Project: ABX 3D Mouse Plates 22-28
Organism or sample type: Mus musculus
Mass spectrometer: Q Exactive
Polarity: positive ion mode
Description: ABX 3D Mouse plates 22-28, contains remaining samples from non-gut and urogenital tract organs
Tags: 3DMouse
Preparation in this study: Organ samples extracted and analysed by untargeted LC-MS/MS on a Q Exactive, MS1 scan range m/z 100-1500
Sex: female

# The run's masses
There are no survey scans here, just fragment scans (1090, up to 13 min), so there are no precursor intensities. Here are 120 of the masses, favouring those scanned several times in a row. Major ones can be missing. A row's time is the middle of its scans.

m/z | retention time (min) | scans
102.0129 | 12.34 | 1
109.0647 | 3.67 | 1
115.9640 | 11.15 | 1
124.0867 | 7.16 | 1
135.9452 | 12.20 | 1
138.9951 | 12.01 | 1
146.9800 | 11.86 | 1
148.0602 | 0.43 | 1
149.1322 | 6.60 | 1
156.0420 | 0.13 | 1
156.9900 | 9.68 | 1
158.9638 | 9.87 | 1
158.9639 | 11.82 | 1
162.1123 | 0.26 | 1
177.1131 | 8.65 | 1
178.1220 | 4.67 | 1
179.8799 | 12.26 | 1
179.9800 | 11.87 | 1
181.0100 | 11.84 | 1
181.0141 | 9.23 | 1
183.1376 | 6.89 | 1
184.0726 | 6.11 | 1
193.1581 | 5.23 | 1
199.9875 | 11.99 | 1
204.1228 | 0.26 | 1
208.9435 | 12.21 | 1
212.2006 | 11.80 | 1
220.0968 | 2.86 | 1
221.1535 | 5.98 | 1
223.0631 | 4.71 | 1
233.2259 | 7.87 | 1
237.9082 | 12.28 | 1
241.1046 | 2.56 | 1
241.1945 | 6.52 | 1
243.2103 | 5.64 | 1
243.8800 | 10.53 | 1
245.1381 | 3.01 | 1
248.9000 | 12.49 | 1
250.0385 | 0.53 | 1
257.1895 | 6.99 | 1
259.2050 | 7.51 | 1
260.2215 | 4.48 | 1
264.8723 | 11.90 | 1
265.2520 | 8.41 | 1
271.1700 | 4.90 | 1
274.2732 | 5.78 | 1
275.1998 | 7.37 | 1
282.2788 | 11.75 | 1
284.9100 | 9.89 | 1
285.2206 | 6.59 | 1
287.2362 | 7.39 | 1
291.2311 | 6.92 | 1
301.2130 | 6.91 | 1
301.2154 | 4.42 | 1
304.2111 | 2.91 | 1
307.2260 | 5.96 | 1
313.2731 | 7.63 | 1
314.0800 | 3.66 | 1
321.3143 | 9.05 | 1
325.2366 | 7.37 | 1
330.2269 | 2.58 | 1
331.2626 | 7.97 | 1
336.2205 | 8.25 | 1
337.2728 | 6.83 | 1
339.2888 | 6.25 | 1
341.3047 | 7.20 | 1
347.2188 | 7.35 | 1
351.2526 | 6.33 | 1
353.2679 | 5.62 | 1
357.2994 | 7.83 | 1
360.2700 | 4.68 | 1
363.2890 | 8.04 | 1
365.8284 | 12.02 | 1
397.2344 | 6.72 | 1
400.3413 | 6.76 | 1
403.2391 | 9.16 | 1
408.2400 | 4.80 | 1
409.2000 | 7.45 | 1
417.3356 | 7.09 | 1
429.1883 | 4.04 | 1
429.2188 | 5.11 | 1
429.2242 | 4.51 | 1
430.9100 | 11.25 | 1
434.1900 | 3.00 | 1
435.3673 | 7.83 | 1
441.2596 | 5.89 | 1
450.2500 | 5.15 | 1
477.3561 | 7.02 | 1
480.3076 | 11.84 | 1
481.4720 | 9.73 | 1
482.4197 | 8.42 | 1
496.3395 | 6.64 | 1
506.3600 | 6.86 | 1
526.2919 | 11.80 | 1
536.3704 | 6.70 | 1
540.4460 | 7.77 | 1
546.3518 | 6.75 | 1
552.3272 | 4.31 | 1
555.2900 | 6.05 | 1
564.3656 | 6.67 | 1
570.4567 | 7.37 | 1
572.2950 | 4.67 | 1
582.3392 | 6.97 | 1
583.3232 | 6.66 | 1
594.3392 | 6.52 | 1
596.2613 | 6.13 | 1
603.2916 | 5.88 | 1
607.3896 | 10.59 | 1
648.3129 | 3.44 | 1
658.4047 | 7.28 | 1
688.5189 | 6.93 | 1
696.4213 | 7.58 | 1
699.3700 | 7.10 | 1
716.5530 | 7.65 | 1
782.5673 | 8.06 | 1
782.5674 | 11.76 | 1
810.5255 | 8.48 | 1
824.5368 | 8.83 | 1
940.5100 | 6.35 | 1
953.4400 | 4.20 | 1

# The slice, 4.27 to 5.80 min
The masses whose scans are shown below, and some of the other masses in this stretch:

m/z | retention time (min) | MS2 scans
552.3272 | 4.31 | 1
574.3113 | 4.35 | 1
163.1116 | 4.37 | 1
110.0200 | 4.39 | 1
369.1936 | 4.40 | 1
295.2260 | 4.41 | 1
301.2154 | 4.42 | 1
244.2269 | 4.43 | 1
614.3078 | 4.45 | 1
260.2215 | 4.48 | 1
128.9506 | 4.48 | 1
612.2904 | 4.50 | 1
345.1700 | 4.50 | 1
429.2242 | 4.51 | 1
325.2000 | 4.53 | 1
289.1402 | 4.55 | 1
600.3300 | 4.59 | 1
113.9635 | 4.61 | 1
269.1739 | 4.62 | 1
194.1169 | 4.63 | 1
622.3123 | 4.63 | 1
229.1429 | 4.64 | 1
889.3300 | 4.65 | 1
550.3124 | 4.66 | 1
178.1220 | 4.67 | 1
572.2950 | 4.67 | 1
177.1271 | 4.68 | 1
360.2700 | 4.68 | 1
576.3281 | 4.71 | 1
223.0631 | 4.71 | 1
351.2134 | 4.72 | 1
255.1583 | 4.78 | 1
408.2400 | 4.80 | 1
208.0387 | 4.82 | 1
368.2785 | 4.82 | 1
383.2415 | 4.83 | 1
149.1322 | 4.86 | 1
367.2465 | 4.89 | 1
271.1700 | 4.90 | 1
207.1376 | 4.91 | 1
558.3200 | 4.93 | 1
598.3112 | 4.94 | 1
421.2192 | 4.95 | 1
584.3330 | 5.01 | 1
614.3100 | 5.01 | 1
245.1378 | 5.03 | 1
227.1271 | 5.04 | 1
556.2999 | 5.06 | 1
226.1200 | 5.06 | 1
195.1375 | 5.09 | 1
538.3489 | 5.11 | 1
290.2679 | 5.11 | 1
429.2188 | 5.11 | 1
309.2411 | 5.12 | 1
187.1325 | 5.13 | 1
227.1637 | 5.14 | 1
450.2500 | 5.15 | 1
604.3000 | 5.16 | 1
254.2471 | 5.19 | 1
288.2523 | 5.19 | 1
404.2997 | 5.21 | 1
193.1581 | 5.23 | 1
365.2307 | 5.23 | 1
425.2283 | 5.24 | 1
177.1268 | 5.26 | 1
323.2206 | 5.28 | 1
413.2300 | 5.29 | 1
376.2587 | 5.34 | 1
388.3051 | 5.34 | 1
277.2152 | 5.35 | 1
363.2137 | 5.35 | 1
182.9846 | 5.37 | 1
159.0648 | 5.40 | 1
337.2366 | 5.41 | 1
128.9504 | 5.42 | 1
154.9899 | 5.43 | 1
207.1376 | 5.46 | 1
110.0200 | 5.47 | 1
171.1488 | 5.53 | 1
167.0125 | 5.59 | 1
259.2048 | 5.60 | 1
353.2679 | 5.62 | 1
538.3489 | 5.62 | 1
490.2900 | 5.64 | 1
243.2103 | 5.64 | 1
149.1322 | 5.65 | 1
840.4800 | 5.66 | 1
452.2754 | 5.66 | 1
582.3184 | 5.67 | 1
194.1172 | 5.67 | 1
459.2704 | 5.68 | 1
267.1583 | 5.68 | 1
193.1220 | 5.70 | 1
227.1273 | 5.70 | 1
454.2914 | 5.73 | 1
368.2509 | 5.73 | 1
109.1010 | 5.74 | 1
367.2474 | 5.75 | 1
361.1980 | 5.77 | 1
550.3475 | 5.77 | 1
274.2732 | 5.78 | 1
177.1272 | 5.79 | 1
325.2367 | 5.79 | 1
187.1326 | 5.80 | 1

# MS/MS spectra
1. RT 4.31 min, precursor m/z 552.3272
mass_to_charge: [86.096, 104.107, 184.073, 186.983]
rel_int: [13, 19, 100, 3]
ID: Tentatively the lipid LPC 18:2;O2 (C26H50NO9P, [M+H]+). Estimated probability 0.90.
Annotated peaks:
  86.096 C5H12N+
  104.107 C5H14NO+
  184.073 C5H15NO4P+

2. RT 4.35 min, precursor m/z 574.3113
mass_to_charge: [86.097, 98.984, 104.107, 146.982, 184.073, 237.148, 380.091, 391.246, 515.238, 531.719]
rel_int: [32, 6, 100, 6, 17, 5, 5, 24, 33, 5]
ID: Elutes with scan 1, and the two masses fit one molecule, C26H50NO9P, as [M+H]+ there and [M+Na]+ here. Tentatively the lipid LPC 18:2;O2 (C26H50NO9P, [M+Na]+). Estimated probability 0.79.
Annotated peaks:
  86.097 C5H12N+
  104.107 C5H14NO+
  146.982 C2H5NaO4P+
  237.148 C14H21O3+
  515.238 C23H41NaO9P+ (C3H9N lost)

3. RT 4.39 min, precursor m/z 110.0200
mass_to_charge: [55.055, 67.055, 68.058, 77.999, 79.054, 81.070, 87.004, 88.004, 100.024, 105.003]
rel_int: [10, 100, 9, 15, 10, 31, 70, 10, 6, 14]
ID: Likely inorganic or metal-containing ion. This scan alone may not settle the call. Estimated probability 0.89.

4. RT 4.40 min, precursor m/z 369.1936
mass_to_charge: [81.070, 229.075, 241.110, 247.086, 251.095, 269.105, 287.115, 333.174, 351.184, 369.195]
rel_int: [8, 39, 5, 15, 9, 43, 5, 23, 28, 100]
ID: Mass differences fit H2O to 351.184, 2 H2O to 333.174. Small ions: 81.070 C6H9+. Formula candidates: C16H33O7S+ 0.46; C19H30ClN2O3+ 0.09. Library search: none.

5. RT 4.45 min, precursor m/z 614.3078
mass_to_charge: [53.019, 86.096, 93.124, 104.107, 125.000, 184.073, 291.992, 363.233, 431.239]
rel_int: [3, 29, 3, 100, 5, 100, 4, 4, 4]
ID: Tentative composition C30H49NO10P+. Estimated probability 0.90. Class: Glycerophospholipids.
Annotated peaks:
  86.096 C5H12N+
  104.107 C5H14NO+
  125.000 C2H6O4P+
  184.073 C5H15NO4P+
  431.239 C18H40O9P+ (C12H9NO lost)

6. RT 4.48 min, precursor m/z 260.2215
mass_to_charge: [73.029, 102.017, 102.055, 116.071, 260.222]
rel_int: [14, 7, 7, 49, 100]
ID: C14H30NO3+; most likely C14H29NO3 as [M+H]+. No structure assigned. Estimated probability 0.89.
Annotated peaks:
  73.029 C3H5O2+ (C11H25NO lost)
  102.055 C4H8NO2+ (C10H22O lost)
  116.071 C5H10NO2+ (C9H20O lost)
  260.222 C14H30NO3+ precursor

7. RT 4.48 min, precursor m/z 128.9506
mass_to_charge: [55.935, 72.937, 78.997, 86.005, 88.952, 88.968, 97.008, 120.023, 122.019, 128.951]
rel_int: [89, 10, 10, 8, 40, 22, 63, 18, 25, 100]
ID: Likely inorganic or metal-containing ion. Estimated probability 0.80.

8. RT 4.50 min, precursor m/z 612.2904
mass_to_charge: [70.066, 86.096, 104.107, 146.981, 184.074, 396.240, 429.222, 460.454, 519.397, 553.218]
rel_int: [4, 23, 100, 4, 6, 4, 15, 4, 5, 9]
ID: Tentative composition C28H48NNaO10P+. Estimated probability 0.66.
Annotated peaks:
  86.096 C5H12N+
  104.107 C5H14NO+
  146.981 C2H5NaO4P+
  553.218 C25H39NaO10P+ (C3H9N lost)

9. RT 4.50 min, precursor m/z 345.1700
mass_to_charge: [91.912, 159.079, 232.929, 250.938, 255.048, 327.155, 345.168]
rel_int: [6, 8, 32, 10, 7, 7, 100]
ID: Tentative composition C20H25O5+. This scan alone may not settle the call.

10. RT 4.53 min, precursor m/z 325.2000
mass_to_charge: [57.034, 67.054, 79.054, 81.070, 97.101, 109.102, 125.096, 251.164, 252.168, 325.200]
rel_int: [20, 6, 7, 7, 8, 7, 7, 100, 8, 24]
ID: Tentative composition C18H29O5+. Estimated probability 0.76.
Annotated peaks:
  57.034 C3H5O+
  67.054 C5H7+
  79.054 C6H7+
  81.070 C6H9+
  97.101 C7H13+
  109.102 C8H13+
  125.096 C8H13O+
  251.164 C15H23O3+ (C3H6O2 lost)
  325.200 C18H29O5+ precursor

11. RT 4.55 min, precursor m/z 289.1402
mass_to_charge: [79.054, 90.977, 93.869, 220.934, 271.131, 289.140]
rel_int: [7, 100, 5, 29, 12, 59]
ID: Tentative composition C15H22NaO4+. This scan alone may not settle the call. Much of the strong signal is not assigned to this ion.

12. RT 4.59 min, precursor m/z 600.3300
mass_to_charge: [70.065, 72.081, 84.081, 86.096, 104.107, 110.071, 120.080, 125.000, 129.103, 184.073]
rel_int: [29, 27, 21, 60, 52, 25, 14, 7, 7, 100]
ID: Tentatively the lipid PC 22:5;O (C30H50NO9P, [M+H]+). This scan alone may not settle the call. Estimated probability 0.62.
Annotated peaks:
  70.065 C4H8N+
  72.081 C4H10N+
  84.081 C5H10N+
  86.096 C5H12N+
  104.107 C5H14NO+
  120.080 C8H10N+
  125.000 C2H6O4P+
  184.073 C5H15NO4P+

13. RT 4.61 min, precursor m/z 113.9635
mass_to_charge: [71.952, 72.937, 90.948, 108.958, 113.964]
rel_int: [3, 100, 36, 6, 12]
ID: Reads as iron adduct ion (FeC2H4NO+). Estimated probability 0.97.

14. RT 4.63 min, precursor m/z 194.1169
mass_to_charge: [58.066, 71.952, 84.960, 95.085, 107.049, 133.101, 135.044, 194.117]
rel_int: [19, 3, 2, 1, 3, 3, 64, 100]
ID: C11H16NO2+; most likely C11H16NO2 as [M]+. No structure assigned. Estimated probability 0.77.
Structure candidates for C11H16NO2 [M]+, most likely first:
  48% (4-carboxyphenyl)methyl-trimethylazanium, C[N+](C)(C)Cc1ccc(C(=O)O)cc1
  3% (3-carboxyphenyl)methyl-trimethylazanium, C[N+](C)(C)Cc1cccc(C(=O)O)c1
  49% none of these
Annotated peaks:
  58.066 C3H8N+ (C8H8O2 lost)
  107.049 C7H7O+ (C4H9NO lost)
  135.044 C8H7O2+ (C3H9N lost)
  194.117 C11H16NO2+ precursor

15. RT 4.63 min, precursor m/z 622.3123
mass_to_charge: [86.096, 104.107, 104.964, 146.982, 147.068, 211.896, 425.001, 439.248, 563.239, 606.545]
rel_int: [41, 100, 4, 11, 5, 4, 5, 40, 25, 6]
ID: Comes out with scan 12, and the two masses fit one molecule, C30H50NO9P, as [M+H]+ there and [M+Na]+ here. Tentatively the lipid PC 22:5;O (C30H50NO9P, [M+Na]+). Estimated probability 0.62.
Annotated peaks:
  86.096 C5H12N+
  104.107 C5H14NO+
  146.982 C2H5NaO4P+
  439.248 C27H35O5+
  563.239 C27H41NaO9P+ (C3H9N lost)

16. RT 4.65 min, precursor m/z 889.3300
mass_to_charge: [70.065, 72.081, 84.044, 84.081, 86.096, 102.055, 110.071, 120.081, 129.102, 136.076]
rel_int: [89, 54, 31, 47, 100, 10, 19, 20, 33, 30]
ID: Small ions: 136.076 C8H10NO+, 129.102 C6H13N2O+, 120.081 C8H10N+, 110.071 C5H8N3+, 102.055 C4H8NO2+, 86.096 C5H12N+, 84.081 C5H10N+, 84.044 C4H6NO+, 72.081 C4H10N+, 70.065 C4H8N+. Formula: undetermined. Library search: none.

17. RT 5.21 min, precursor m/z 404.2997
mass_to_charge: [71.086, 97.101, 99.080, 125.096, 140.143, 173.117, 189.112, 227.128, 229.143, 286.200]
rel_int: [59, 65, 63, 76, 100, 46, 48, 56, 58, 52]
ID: Tentative composition C21H42NO6+. Estimated probability 0.75.
Annotated peaks:
  71.086 C5H11+
  97.101 C7H13+
  99.080 C6H11O+
  125.096 C8H13O+
  140.143 C9H18N+
  173.117 C9H17O3+
  189.112 C9H17O4+
  229.143 C12H21O4+ (C9H21NO2 lost)

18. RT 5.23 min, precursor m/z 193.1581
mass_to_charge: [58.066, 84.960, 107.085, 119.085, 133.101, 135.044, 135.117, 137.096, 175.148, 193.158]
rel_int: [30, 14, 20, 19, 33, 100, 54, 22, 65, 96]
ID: C13H21O+; most likely C13H20O as [M+H]+. No structure assigned. Estimated probability 0.71.
Structure candidates for C13H20O [M+H]+, most likely first:
  12% Ionone, CC(=O)C=CC1C(C)=CCCC1(C)C
  88% none of these
Annotated peaks:
  107.085 C8H11+ (C5H10O lost)
  119.085 C9H11+ (C4H10O lost)
  133.101 C10H13+ (C3H8O lost)
  135.117 C10H15+ (C3H6O lost)
  137.096 C9H13O+ (C4H8 lost)
  175.148 C13H19+ (H2O lost)
  193.158 C13H21O+ precursor

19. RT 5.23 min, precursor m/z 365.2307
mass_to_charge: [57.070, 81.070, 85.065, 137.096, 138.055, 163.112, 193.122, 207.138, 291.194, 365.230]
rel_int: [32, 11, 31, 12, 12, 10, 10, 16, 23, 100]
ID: Tentative composition C21H33O5+. This scan alone may not settle the call. Estimated probability 0.65.
Annotated peaks:
  57.070 C4H9+
  81.070 C6H9+
  85.065 C5H9O+
  137.096 C9H13O+
  163.112 C11H15O+
  193.122 C12H17O2+ (C9H16O3 lost)
  207.138 C13H19O2+ (C8H14O3 lost)
  291.194 C18H27O3+ (C3H6O2 lost)
  365.230 C21H33O5+ precursor

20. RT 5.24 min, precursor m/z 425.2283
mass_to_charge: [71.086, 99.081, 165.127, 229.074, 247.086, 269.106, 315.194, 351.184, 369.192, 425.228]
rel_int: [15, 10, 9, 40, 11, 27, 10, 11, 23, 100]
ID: Small ions: 165.127 C11H17O+, 99.081 C6H11O+, 71.086 C5H11+. Formula: undetermined. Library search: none.

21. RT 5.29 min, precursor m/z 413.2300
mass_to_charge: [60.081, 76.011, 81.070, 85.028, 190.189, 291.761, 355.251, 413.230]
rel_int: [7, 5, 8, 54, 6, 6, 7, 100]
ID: Tentative composition C23H34NaO5+. This ion alone may not settle the call. Estimated probability 0.75.
Annotated peaks:
  81.070 C6H9+
  85.028 C4H5O2+
  413.230 C23H34NaO5+ precursor

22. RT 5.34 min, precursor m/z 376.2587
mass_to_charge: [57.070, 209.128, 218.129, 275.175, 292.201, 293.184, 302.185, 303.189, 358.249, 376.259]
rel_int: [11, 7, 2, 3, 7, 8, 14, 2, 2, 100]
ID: [M+H]+ of C21H33N3O3, probably CC(C)(C)C(=O)Nc1cc(NC(=O)C(C)(C)C)cc(NC(=O)C(C)(C)C)c1. Estimated probability 0.76. Class: Benzene and substituted derivatives.
Structure candidates for C21H33N3O3 [M+H]+, most likely first:
  76% CC(C)(C)C(=O)Nc1cc(NC(=O)C(C)(C)C)cc(NC(=O)C(C)(C)C)c1
  24% none of these
Annotated peaks:
  57.070 C4H9+ from *C(C)(C)C
  209.128 C11H17N2O2+ (C10H17NO lost)
  218.129 C12H16N3O+ (C9H18O2 lost)
  275.175 C16H23N2O2+ from *c1cc(NC(=O)C(C)(C)C)cc(NC(=O)C(C)(C)C)c1
  292.201 C16H26N3O2+ from *Nc1cc(NC(=O)C(C)(C)C)cc(NC(=O)C(C)(C)C)c1
  293.184 C16H25N2O3+ (C5H9N lost)
  302.185 C17H24N3O2+ (C4H10O lost)
  358.249 C21H32N3O2+ (H2O lost)
  376.259 C21H34N3O3+ precursor

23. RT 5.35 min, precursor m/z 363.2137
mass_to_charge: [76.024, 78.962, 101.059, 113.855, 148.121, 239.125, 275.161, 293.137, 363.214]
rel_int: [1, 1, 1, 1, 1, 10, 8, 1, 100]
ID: C19H32NaO5+; most likely C19H32O5 as [M+Na]+. No structure assigned. Estimated probability 0.71.
Structure candidates for C19H32O5 [M+Na]+, most likely first:
  24% CCCC(=O)OCC1(CO)CC(=CCC(C(C)C)C(C)C)C(=O)O1
  76% none of these
Annotated peaks:
  101.059 C5H9O2+
  239.125 C11H20NaO4+ (C8H12O lost)
  275.161 C15H24NaO3+ (C4H8O2 lost)
  293.137 C14H22NaO5+ (C5H10 lost)
  363.214 C19H32NaO5+ precursor

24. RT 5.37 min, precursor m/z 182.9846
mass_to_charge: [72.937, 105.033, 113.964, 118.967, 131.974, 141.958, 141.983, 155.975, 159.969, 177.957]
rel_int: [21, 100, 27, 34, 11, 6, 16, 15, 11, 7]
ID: Likely inorganic or metal-containing ion. Estimated probability 0.80.

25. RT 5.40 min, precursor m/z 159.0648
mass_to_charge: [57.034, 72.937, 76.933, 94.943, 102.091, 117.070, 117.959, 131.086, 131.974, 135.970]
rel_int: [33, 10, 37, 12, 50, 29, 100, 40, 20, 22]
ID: Tentative composition C7H11O4+. This scan alone may not settle the call. Much of the strong signal is not assigned to this ion.

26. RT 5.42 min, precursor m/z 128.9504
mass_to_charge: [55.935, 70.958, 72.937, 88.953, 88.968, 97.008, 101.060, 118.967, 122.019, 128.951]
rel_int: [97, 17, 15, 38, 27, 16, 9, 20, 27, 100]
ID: Likely inorganic or metal-containing ion. Estimated probability 0.80.

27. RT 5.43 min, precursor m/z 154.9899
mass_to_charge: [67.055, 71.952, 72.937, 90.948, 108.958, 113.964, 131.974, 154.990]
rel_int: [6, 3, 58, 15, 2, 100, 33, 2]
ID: Likely inorganic or metal-containing ion. Estimated probability 0.80.

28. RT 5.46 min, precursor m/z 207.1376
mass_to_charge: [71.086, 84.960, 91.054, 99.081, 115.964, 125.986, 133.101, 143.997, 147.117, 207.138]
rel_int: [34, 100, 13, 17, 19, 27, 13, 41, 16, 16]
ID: Tentative composition C13H19O2+. This scan alone may not settle the call. Much of the strong signal is not assigned to this ion.

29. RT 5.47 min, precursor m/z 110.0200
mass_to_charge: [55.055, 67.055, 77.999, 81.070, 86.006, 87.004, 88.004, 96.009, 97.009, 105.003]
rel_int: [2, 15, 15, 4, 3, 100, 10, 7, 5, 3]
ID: Likely inorganic or metal-containing ion. This scan alone may not settle the call. Estimated probability 0.89.

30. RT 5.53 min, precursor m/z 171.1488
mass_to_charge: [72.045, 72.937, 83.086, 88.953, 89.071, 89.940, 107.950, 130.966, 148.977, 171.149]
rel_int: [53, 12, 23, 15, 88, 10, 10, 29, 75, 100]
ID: [M+H]+ of C9H18N2O; best candidate, uncertain: 3-Cyclohexyl-1,1-dimethylurea, CN(C)C(=O)NC1CCCCC1. Estimated probability 0.59.
Structure candidates for C9H18N2O [M+H]+, most likely first:
  59% 3-Cyclohexyl-1,1-dimethylurea, CN(C)C(=O)NC1CCCCC1
  41% none of these
Annotated peaks:
  72.045 C3H6NO+ (C6H13N lost)
  83.086 C6H11+ (C3H8N2O lost)
  89.071 C3H9N2O+ (C6H10 lost)
  171.149 C9H19N2O+ precursor

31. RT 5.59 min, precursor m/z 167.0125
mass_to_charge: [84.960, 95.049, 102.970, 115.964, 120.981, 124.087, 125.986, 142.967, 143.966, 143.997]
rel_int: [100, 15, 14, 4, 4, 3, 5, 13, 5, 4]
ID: Likely inorganic or metal-containing ion. Estimated probability 0.80.

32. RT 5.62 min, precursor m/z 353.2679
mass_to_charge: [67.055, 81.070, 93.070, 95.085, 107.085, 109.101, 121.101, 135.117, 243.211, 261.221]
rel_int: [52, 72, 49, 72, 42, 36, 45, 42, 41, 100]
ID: Tentatively the lipid MG 18:3 (C21H36O4, [M+H]+). Estimated probability 0.57.
Annotated peaks:
  67.055 C5H7+
  81.070 C6H9+
  93.070 C7H9+
  95.085 C7H11+
  107.085 C8H11+
  109.101 C8H13+
  121.101 C9H13+
  135.117 C10H15+
  243.211 C18H27+
  261.221 C18H29O+ (C3H8O3 lost)

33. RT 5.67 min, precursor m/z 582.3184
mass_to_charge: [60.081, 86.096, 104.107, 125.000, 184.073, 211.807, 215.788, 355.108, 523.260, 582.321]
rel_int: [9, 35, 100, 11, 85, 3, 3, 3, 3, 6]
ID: Tentative composition C30H49NO8P+. Estimated probability 0.76. Class: Glycerophospholipids.
Annotated peaks:
  60.081 C3H10N+
  86.096 C5H12N+
  104.107 C5H14NO+
  125.000 C2H6O4P+
  184.073 C5H15NO4P+
  582.321 C30H49NO8P+ precursor

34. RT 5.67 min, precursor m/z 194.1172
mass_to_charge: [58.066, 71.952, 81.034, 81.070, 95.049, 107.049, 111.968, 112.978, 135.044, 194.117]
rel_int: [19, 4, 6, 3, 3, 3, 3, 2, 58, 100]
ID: [M]+ of C11H16NO2; best candidate, uncertain: (4-carboxyphenyl)methyl-trimethylazanium, C[N+](C)(C)Cc1ccc(C(=O)O)cc1. Estimated probability 0.56.
Structure candidates for C11H16NO2 [M]+, most likely first:
  56% (4-carboxyphenyl)methyl-trimethylazanium, C[N+](C)(C)Cc1ccc(C(=O)O)cc1
  6% (3-carboxyphenyl)methyl-trimethylazanium, C[N+](C)(C)Cc1cccc(C(=O)O)c1
  38% none of these
Annotated peaks:
  58.066 C3H8N+ (C8H8O2 lost)
  81.034 C5H5O+ (C6H11NO lost)
  81.070 C6H9+ (C5H7NO2 lost)
  95.049 C6H7O+ (C5H9NO lost)
  107.049 C7H7O+ (C4H9NO lost)
  135.044 C8H7O2+ (C3H9N lost)
  194.117 C11H16NO2+ precursor

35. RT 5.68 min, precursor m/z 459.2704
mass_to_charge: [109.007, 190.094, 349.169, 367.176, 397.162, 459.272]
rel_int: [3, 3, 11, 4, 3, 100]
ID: Tentative composition C25H40NaO6+.

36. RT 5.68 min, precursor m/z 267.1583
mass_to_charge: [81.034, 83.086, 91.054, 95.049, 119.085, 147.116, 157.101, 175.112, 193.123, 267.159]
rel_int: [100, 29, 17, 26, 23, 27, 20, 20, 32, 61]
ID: C15H23O4+; most likely C15H22O4 as [M+H]+. No structure assigned. Estimated probability 0.75.
Structure candidates for C15H22O4 [M+H]+, most likely first:
  14% O=C(CCCCCCCc1ccco1)OCC1CO1 (in silico)
  86% none of these
Annotated peaks:
  81.034 C5H5O+ (C10H18O3 lost)
  83.086 C6H11+ (C9H12O4 lost)
  91.054 C7H7+ (C8H16O4 lost)
  95.049 C6H7O+ (C9H16O3 lost)
  119.085 C9H11+ (C6H12O4 lost)
  147.116 C11H15+ (C4H8O4 lost)
  157.101 C12H13+
  175.112 C12H15O+ (C3H8O3 lost)
  193.123 C12H17O2+ (C3H6O2 lost)
  267.159 C15H23O4+ precursor

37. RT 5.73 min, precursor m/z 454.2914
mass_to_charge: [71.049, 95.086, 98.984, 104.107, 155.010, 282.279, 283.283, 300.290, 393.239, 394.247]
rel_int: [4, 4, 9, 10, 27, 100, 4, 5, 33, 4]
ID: Likely the lipid LPE 16:0 (C21H44NO7P, [M+H]+). Estimated probability 0.82.
Annotated peaks:
  71.049 C4H7O+
  95.086 C7H11+
  98.984 H4O4P+
  104.107 C5H14NO+
  155.010 C3H8O5P+
  282.279 C18H36NO+ (C3H9O6P lost)
  300.290 C18H38NO2+ (C3H7O5P lost)
  393.239 C19H38O6P+ (C2H7NO lost)

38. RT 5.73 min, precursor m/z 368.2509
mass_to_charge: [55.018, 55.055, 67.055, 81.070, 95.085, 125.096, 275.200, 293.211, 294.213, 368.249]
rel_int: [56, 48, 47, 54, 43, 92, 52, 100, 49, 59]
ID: Tentative composition C21H35O5+. What was isolated is the M+1 isotope of that ion. Estimated probability 0.83.

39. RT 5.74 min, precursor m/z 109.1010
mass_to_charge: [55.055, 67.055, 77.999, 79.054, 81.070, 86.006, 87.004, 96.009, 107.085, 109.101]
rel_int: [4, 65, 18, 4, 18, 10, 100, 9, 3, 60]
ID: The ion is C8H13+. This scan alone may not settle the call.

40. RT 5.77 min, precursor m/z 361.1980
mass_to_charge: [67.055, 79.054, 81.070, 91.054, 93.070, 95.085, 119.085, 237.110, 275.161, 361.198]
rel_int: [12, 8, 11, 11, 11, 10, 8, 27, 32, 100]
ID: Tentative composition C19H30NaO5+. This scan alone may not settle the call. Estimated probability 0.79.
Annotated peaks:
  67.055 C5H7+
  79.054 C6H7+
  81.070 C6H9+
  91.054 C7H7+
  93.070 C7H9+
  95.085 C7H11+
  119.085 C9H11+
  237.110 C11H18NaO4+ (C8H12O lost)
  275.161 C15H24NaO3+ (C4H6O2 lost)
  361.198 C19H30NaO5+ precursor

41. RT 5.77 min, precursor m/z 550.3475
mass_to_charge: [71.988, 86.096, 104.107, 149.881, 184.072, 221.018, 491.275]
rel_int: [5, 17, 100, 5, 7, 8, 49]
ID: Mass differences fit C3H9N to 491.275. Small ions: 104.107 C5H14NO+, 86.096 C5H12N+. Formula: undetermined. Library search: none.

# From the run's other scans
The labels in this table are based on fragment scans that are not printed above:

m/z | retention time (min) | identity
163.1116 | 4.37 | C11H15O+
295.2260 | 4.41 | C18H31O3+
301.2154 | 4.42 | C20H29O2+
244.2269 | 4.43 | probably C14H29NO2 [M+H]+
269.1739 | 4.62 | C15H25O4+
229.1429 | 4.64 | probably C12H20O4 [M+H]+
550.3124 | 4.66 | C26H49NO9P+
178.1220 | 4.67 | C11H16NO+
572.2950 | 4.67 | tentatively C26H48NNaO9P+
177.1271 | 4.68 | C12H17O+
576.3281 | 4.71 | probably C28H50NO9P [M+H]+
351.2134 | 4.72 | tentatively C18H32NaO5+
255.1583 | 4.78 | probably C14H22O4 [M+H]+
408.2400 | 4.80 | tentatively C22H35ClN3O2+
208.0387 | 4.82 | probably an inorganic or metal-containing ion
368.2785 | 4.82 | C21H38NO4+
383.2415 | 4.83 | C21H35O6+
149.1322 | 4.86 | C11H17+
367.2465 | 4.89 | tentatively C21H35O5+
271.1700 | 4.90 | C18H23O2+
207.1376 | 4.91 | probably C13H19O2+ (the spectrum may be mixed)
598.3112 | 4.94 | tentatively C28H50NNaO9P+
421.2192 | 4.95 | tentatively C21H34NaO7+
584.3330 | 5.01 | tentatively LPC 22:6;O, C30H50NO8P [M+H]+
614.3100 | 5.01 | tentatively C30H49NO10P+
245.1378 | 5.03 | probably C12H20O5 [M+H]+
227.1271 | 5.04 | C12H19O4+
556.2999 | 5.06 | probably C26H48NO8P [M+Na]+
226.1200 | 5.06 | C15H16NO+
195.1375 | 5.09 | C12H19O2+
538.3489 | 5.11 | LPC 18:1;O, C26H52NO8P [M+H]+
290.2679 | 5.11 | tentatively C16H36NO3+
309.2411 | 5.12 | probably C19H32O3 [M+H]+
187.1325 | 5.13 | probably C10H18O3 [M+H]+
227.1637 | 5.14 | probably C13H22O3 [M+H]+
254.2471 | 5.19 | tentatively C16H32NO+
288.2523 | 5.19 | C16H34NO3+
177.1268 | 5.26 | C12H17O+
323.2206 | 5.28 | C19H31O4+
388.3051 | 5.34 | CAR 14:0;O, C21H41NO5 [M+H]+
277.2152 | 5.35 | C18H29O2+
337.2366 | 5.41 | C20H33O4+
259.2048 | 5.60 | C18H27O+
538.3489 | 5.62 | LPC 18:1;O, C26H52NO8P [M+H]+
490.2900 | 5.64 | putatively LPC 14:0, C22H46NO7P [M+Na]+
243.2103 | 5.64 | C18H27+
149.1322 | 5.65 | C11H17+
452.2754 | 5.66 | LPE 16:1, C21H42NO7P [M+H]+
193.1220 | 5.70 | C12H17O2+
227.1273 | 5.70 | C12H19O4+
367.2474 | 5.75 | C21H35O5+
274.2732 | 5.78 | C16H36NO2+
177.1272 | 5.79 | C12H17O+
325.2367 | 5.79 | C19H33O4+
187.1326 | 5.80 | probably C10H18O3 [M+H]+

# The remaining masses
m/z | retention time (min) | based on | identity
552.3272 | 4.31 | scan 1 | tentatively LPC 18:2;O2, C26H50NO9P [M+H]+
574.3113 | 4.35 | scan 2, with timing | probably [M+Na]+ of the molecule that gives 552.3272 (tentatively LPC 18:2;O2)
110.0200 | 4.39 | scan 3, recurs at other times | probably an inorganic or metal-containing ion (perhaps background, or a peak's tail)
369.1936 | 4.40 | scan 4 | no label
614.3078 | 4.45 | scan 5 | tentatively C30H49NO10P+
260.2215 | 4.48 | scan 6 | probably C14H29NO3 [M+H]+
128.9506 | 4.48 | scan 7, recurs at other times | probably an inorganic or metal-containing ion (perhaps background, or a peak's tail)
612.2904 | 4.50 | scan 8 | tentatively C28H48NNaO10P+
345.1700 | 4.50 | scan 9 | tentatively C20H25O5+
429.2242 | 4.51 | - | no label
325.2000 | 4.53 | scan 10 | tentatively C18H29O5+
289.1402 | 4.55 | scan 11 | tentatively C15H22NaO4+ (the spectrum may be mixed)
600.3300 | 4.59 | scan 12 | tentatively PC 22:5;O, C30H50NO9P [M+H]+
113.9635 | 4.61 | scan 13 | probably an iron adduct ion
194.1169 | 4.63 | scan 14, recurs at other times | probably C11H16NO2 [M]+ (perhaps background, or a peak's tail)
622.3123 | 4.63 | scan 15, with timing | probably [M+Na]+ of the molecule that gives 600.3300 (tentatively PC 22:5;O)
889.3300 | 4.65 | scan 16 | no label
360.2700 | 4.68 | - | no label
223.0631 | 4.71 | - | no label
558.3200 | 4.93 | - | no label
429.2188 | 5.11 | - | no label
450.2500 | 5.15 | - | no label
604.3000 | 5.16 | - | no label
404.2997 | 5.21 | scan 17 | tentatively C21H42NO6+
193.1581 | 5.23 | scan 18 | probably C13H20O [M+H]+
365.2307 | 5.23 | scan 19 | tentatively C21H33O5+
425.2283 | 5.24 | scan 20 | no label
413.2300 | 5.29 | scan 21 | tentatively C23H34NaO5+
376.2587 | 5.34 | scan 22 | likely CC(C)(C)C(=O)Nc1cc(NC(=O)C(C)(C)C)cc(NC(=O)C(C)(C)C)c1, C21H33N3O3 [M+H]+, usually a lab contaminant
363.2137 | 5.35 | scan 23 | probably C19H32O5 [M+Na]+
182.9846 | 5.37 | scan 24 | probably an inorganic or metal-containing ion
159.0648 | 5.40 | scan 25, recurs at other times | tentatively C7H11O4+ (the spectrum may be mixed) (perhaps background, or a peak's tail)
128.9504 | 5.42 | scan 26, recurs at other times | probably an inorganic or metal-containing ion (perhaps background, or a peak's tail)
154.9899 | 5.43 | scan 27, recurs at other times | probably an inorganic or metal-containing ion (perhaps background, or a peak's tail)
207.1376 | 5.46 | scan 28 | tentatively C13H19O2+ (the spectrum may be mixed)
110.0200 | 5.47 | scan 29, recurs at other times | probably an inorganic or metal-containing ion (perhaps background, or a peak's tail)
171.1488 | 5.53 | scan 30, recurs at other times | tentatively 3-Cyclohexyl-1,1-dimethylurea, C9H18N2O [M+H]+ (perhaps background, or a peak's tail)
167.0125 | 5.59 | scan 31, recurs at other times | probably an inorganic or metal-containing ion (perhaps background, or a peak's tail)
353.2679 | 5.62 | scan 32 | tentatively MG 18:3, C21H36O4 [M+H]+
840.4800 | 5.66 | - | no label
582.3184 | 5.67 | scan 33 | tentatively C30H49NO8P+
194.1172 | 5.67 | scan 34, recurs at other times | tentatively (4-carboxyphenyl)methyl-trimethylazanium, C11H16NO2 [M]+, usually a lab contaminant (perhaps background, or a peak's tail)
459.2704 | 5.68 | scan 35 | tentatively C25H40NaO6+
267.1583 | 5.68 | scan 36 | probably C15H22O4 [M+H]+
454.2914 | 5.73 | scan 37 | likely LPE 16:0, C21H44NO7P [M+H]+
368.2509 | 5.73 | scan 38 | perhaps an isotope peak of C21H35O5+
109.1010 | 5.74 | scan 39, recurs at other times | probably C8H13+ (perhaps background, or a peak's tail)
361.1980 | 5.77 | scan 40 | tentatively C19H30NaO5+
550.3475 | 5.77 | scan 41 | no label

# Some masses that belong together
- At 4.31 min, 2 masses probably come from one molecule, tentatively LPC 18:2;O2 (C26H50NO9P): 552.3272 [M+H]+ and 574.3113 [M+Na]+.
- At 4.59 min, 2 masses probably come from one molecule, tentatively PC 22:5;O (C30H50NO9P): 600.3300 [M+H]+ and 622.3123 [M+Na]+.